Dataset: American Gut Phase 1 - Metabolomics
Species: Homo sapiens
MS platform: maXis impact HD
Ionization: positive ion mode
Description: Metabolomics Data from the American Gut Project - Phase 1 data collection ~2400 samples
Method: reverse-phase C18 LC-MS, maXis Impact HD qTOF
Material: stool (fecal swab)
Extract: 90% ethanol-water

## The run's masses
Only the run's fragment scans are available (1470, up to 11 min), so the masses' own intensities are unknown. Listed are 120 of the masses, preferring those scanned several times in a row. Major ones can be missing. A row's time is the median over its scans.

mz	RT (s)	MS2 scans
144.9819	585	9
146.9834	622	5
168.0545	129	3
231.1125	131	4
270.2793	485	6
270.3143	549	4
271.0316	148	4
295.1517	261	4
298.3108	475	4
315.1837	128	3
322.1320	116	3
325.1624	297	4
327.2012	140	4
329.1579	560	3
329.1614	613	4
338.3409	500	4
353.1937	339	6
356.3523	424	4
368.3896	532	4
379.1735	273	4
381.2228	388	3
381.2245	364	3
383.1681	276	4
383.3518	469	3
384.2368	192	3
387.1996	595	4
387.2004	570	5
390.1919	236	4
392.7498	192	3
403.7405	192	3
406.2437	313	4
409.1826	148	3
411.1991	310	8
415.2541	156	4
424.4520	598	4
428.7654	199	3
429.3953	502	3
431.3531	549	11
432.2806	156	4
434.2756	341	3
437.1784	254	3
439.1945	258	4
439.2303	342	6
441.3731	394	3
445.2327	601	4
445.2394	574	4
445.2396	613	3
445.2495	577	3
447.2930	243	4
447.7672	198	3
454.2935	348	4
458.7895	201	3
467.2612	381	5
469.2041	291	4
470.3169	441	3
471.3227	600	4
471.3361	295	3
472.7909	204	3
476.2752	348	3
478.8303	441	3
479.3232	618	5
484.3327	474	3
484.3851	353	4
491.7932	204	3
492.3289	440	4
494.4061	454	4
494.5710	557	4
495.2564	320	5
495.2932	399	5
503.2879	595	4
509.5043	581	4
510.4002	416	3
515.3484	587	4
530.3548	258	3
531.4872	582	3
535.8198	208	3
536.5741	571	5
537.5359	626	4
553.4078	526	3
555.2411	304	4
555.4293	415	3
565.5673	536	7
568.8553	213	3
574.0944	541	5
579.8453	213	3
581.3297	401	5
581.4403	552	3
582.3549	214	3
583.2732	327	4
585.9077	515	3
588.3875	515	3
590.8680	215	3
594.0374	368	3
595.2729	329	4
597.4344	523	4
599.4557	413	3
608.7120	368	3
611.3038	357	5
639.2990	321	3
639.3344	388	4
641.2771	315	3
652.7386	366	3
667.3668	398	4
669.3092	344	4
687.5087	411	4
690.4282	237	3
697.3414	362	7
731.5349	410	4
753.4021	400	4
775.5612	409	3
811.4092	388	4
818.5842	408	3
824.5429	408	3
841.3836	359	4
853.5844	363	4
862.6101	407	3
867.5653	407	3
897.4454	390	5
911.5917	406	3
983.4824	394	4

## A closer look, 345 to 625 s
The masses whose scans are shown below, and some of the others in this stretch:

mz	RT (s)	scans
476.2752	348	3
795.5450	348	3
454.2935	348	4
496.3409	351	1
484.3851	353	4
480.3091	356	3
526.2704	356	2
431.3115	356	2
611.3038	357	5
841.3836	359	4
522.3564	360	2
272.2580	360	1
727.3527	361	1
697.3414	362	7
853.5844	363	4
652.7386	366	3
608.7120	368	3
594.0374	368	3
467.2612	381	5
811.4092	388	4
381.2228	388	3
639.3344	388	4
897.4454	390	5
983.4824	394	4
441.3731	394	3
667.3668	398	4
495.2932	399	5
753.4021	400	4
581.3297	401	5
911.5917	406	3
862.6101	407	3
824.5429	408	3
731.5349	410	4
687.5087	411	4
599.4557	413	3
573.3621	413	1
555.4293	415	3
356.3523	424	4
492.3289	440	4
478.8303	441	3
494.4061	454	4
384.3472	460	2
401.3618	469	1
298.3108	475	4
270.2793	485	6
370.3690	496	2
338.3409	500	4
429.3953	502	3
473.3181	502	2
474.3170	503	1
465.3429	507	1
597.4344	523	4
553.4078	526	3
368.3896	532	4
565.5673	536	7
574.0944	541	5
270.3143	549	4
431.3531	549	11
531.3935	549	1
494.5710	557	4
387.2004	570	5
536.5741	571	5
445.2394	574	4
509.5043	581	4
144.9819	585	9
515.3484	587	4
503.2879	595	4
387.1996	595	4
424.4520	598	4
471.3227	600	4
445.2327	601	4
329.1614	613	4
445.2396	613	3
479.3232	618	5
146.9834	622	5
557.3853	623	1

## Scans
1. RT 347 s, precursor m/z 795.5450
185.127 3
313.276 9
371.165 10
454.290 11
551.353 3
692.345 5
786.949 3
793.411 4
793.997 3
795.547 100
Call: Best ion formula, uncertain: C39H80NaO14+. Another ion of the same compound would help confirm this.

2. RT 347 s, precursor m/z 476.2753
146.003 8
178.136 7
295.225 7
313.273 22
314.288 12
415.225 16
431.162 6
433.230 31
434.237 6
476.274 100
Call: Tentatively the lipid LPE 16:0 (C21H44NO7P, [M+Na]+).

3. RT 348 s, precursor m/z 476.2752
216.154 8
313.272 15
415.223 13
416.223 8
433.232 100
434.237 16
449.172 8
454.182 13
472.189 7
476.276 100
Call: Tentatively the lipid LPE 16:0 (C21H44NO7P, [M+Na]+).
Peak formulas, by exact mass:
  476.276 C21H44NNaO7P+ (precursor)
  433.232 C19H39NaO7P+ loss of C2H5N
  415.223 C19H37NaO6P+ loss of C2H7NO
  313.272 C19H37O3+ loss of C2H7NNaO4P

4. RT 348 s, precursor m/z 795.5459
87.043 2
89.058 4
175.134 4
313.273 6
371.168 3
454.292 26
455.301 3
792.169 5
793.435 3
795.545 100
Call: Best ion formula, uncertain: C39H80NaO14+. Another ion of the same compound would help confirm this.

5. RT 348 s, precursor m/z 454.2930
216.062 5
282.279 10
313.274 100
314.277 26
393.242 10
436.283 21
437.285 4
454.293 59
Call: Appears at about the same time as scan 2, and the two masses fit one molecule, C21H44NO7P, as [M+Na]+ there and [M+H]+ here. Level 3: LPE 16:0 | C21H44NO7P | [M+H]+. Branching and the place of the chain on the backbone are not determined.
Peak formulas, by exact mass:
  454.293 C21H45NO7P+ (precursor)
  436.283 C21H43NO6P+ loss of H2O
  313.274 C19H37O3+ loss of C2H8NO4P
  282.279 C18H36NO+ loss of C3H9O6P
  216.062 C5H15NO6P+

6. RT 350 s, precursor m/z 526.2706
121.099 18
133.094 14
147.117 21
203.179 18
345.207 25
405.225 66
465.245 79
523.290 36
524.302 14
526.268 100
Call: Low-mass fragments fit 147.117 C11H15+.

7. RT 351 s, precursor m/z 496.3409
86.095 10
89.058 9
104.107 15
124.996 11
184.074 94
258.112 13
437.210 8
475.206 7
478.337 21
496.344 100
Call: Level 3: LPC 16:0 | C24H50NO7P | [M+H]+. The spectrum gives chain length, not branching or attachment site.
Peak formulas, by exact mass:
  496.344 C24H51NO7P+ (precursor)
  184.074 C5H15NO4P+
  104.107 C5H14NO+

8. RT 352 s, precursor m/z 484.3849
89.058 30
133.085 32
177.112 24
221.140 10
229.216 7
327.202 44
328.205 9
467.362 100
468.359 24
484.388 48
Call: Best ion formula, uncertain: C24H54NO8+. This scan alone may not settle the call.

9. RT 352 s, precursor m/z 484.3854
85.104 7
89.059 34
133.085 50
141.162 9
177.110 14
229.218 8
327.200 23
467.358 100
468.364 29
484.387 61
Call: Likely formula C24H50O8 ([M+NH4]+, ion C24H54NO8+). This scan alone may not settle the call.
Candidates for C24H50O8 [M+NH4]+, with the chance of each:
  CCCCCCCCCCOCCOCCOCCOCCOCCOCCOCCO (24%)
  CCCCCCCCCCC(O)COCCOCCOCCOCCOCCOCCO (4%)
  not listed (72%)
Peak formulas, by exact mass:
  484.387 C24H54NO8+ (precursor)
  467.358 C24H51O8+ loss of NH3
  327.200 C14H31O8+ loss of C10H23N
  133.085 C6H13O3+
  89.059 C4H9O2+

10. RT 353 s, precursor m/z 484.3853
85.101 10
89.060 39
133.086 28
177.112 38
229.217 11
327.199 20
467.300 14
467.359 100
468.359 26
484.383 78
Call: [M+NH4]+ of C24H50O8; a weak lead is CCCCCCCCCCOCCOCCOCCOCCOCCOCCOCCO or something close to it. Class: Organooxygen compounds.
Peak formulas, by exact mass:
  484.383 C24H54NO8+ (precursor)
  467.359 C24H51O8+ loss of NH3
  327.199 C14H31O8+ loss of C10H23N
  229.217 C14H29O2+
  177.112 C8H17O4+
  133.086 C6H13O3+
  89.060 C4H9O2+
  85.101 C6H13+

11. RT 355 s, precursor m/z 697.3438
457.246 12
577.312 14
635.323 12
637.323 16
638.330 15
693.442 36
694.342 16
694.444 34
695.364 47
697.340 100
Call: Best ion formula, uncertain: C33H54NaO14+. This scan alone may not settle the call.

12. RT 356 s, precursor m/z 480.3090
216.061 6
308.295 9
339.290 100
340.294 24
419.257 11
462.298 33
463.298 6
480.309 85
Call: Level 3: LPE 18:1 | C23H46NO7P | [M+H]+. The chain is known only by its carbons and double bonds.
Peak formulas, by exact mass:
  480.309 C23H47NO7P+ (precursor)
  462.298 C23H45NO6P+ loss of H2O
  419.257 C21H40O6P+ loss of C2H7NO
  339.290 C21H39O3+ loss of C2H8NO4P
  308.295 C20H38NO+ loss of C3H9O6P
  216.061 C5H15NO6P+

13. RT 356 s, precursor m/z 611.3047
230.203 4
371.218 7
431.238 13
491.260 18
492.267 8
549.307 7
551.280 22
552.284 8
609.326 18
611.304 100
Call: Best ion formula, uncertain: C29H48NaO12+. This scan alone may not settle the call.
Peak formulas, by exact mass:
  611.304 C29H48NaO12+ (precursor)
  551.280 C27H44NaO10+ loss of C2H4O2
  492.267 C25H41NaO8+•
  431.238 C23H36NaO6+ loss of C6H12O6
  371.218 C21H32NaO4+
  230.203 C17H26+•

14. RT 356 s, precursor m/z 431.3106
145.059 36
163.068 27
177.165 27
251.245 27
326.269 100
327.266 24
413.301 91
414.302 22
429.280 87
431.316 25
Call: Ion formula C22H43N2O6+; adduct and structure open. This scan alone may not settle the call.

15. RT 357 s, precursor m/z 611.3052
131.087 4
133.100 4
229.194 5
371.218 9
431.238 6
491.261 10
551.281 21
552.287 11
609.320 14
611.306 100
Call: Best ion formula, uncertain: C29H48NaO12+. This scan alone may not settle the call.
Peak formulas, by exact mass:
  611.306 C29H48NaO12+ (precursor)
  552.287 C27H45NaO10+•
  551.281 C27H44NaO10+ loss of C2H4O2
  431.238 C23H36NaO6+ loss of C6H12O6
  371.218 C21H32NaO4+
  229.194 C17H25+

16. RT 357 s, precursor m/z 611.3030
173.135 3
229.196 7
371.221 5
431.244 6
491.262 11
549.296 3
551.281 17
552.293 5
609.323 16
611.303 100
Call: Best ion formula, uncertain: C29H48NaO12+. This scan alone may not settle the call.
Peak formulas, by exact mass:
  611.303 C29H48NaO12+ (precursor)
  551.281 C27H44NaO10+ loss of C2H4O2
  229.196 C17H25+

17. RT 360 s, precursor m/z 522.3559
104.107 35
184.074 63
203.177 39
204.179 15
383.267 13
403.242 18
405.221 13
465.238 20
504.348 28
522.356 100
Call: lysophosphatidylcholine; LPC 18:1; C26H52NO7P; [M+H]+. Double-bond position and branching are not determined.
Peak formulas, by exact mass:
  522.356 C26H53NO7P+ (precursor)
  184.074 C5H15NO4P+
  104.107 C5H14NO+

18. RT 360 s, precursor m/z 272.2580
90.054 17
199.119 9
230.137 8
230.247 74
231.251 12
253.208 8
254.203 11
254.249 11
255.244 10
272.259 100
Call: Ion formula C16H34NO2+; adduct and structure open.
Peak formulas, by exact mass:
  272.259 C16H34NO2+ (precursor)
  254.249 C16H32NO+ loss of H2O
  230.247 C14H32NO+ loss of C2H2O
  90.054 C3H8NO2+ loss of C13H26

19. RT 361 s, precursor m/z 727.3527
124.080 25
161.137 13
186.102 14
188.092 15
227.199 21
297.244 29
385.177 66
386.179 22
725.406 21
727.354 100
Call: Formula only (level 4): C39H44F2N8O4, [M+H]+.

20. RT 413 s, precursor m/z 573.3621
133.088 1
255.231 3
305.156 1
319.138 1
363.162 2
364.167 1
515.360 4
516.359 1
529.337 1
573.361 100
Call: Likely formula C28H54O10 ([M+Na]+, ion C28H54NaO10+).
Candidates for C28H54O10 [M+Na]+, with the chance of each:
  CCCCCCCCCCCCCC(=O)OCCOCCOCCOCCOCCOCCOCC(=O)O (in silico) (22%)
  not listed (78%)
Peak formulas, by exact mass:
  573.361 C28H54NaO10+ (precursor)
  515.360 C28H51O8+
  305.156 C12H26NaO7+
  255.231 C16H31O2+

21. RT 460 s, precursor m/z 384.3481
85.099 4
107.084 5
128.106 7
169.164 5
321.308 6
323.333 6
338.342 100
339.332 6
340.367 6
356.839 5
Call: Ion formula C23H46NO3+; adduct and structure open.
Peak formulas, by exact mass:
  338.342 C22H44NO+ loss of CH2O2
  128.106 C7H14NO+

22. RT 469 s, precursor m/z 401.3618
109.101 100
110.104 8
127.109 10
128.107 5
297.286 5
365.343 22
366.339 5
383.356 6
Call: Ion formula C24H49O4+; adduct and structure open. Another ion of the same compound would help confirm this.
Peak formulas, by exact mass:
  365.343 C24H45O2+ loss of 2 H2O
  109.101 C8H13+

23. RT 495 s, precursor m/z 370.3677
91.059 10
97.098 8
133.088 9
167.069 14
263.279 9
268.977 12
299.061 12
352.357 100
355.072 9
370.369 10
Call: Ion formula C23H48NO2+; adduct and structure open.
Peak formulas, by exact mass:
  370.369 C23H48NO2+ (precursor)
  352.357 C23H46NO+ loss of H2O

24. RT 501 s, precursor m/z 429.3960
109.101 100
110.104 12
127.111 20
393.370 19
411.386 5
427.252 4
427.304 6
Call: Likely formula C26H52O4 ([M+H]+, ion C26H53O4+). Class: Fatty Acyls.
Peak formulas, by exact mass:
  393.370 C26H49O2+ loss of 2 H2O
  127.111 C8H15O+
  109.101 C8H13+

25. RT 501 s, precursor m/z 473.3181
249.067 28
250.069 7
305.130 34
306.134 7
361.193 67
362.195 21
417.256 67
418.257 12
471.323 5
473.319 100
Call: Likely formula C29H45O3P ([M+H]+, ion C29H46O3P+). Class: Benzene and substituted derivatives.
Candidates for C29H45O3P [M+H]+, with the chance of each:
  CC(C)(C)c1ccc(OP(C)(=O)Oc2ccc(C(C)(C)C)cc2C(C)(C)C)c(C(C)(C)C)c1 (25%)
  bis(2,4-ditert-butylphenyl) methyl phosphite, COP(Oc1ccc(C(C)(C)C)cc1C(C)(C)C)Oc1ccc(C(C)(C)C)cc1C(C)(C)C (14%)
  Cc1cc(C(C)(C)C)c(OP(O)Oc2ccc(C(C)(C)C)cc2C(C)(C)C)c(C(C)(C)C)c1 (11%)
  not listed (50%)
Peak formulas, by exact mass:
  473.319 C29H46O3P+ (precursor)
  417.256 C25H38O3P+ loss of C4H8
  361.193 C21H30O3P+ loss of C8H16
  305.130 C17H22O3P+ loss of C12H24
  249.067 C13H14O3P+

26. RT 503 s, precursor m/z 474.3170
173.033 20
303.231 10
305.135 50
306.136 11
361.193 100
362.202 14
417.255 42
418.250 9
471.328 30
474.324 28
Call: No confident match or formula.

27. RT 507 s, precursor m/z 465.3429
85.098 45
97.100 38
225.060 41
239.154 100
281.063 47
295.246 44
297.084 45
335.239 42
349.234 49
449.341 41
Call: Low-mass fragments fit 97.100 C7H13+.

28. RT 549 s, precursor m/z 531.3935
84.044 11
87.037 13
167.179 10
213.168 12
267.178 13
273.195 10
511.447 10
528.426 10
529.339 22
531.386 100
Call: Low-mass fragments fit 167.179 C12H23+, 84.044 C4H6NO+. Possible markers: 84.044 (glutamate or glutamine fragment).

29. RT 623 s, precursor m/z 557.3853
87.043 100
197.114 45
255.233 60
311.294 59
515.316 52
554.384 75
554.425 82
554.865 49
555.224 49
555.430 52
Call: Low-mass fragments fit 87.043 C4H7O2+.

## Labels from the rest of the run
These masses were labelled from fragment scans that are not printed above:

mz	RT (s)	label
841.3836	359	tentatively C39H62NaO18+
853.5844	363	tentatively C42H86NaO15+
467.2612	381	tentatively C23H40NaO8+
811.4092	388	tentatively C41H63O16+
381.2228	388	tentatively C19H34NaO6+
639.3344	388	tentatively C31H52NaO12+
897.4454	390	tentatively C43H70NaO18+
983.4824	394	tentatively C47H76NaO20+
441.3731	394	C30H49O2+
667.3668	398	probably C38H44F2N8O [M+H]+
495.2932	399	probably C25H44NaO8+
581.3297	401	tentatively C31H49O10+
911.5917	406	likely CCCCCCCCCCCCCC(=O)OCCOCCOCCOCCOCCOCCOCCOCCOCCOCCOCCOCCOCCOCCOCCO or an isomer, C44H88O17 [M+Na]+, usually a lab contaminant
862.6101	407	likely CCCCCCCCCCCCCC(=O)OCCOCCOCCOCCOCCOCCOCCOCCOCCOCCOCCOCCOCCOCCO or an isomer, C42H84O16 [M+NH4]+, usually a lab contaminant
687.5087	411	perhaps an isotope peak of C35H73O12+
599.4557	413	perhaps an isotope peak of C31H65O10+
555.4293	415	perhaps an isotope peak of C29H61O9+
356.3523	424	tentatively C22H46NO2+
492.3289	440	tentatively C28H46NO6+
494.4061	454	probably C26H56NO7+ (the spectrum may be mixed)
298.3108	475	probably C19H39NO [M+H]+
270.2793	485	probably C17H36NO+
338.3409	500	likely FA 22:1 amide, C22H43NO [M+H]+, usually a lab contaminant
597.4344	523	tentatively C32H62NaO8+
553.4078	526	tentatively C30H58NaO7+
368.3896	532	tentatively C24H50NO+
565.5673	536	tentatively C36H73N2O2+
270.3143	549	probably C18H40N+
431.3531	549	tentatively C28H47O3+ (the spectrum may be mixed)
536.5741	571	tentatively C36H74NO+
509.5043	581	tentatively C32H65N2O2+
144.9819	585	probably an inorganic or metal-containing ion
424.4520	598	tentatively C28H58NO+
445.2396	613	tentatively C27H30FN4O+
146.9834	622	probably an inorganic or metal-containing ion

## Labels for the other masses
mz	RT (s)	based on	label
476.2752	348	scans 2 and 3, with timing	probably [M+Na]+ of the molecule that gives 454.2935 (LPE 16:0)
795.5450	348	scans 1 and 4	tentatively C39H80NaO14+
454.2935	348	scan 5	LPE 16:0, C21H44NO7P [M+H]+
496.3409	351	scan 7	LPC 16:0, C24H50NO7P [M+H]+
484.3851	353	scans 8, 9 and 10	tentatively CCCCCCCCCCOCCOCCOCCOCCOCCOCCOCCO or an isomer, C24H50O8 [M+NH4]+, usually a lab contaminant
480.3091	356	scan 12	LPE 18:1, C23H46NO7P [M+H]+
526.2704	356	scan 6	unlabelled
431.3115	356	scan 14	probably C22H43N2O6+
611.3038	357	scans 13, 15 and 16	tentatively C29H48NaO12+
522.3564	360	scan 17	LPC 18:1, C26H52NO7P [M+H]+
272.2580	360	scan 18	C16H34NO2+
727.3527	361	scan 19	probably C39H44F2N8O4 [M+H]+
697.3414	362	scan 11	tentatively C33H54NaO14+
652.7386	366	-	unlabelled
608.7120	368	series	likely a PEG-type polymer or detergent, one of a series 44.026 Da apart in neutral mass
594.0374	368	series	likely a PEG-type polymer or detergent, one of a series 44.026 Da apart in neutral mass
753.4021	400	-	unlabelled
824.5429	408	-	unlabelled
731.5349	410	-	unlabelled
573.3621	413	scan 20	probably C28H54O10 [M+Na]+
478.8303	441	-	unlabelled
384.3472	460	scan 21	C23H46NO3+
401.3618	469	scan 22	probably C24H49O4+
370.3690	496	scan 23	C23H48NO2+
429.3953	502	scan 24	probably C26H52O4 [M+H]+
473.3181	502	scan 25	probably C29H45O3P [M+H]+
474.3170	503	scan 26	unlabelled
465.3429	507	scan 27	unlabelled
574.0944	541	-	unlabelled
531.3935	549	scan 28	unlabelled
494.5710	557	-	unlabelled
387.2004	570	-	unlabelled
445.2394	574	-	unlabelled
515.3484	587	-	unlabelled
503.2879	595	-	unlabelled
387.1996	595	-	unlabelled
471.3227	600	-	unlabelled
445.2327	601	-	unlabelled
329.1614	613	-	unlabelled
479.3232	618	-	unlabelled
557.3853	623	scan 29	unlabelled

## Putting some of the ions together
- At 348 s, 2 masses probably come from one molecule, LPE 16:0 (C21H44NO7P): 454.2935 [M+H]+ and 476.2752 [M+Na]+.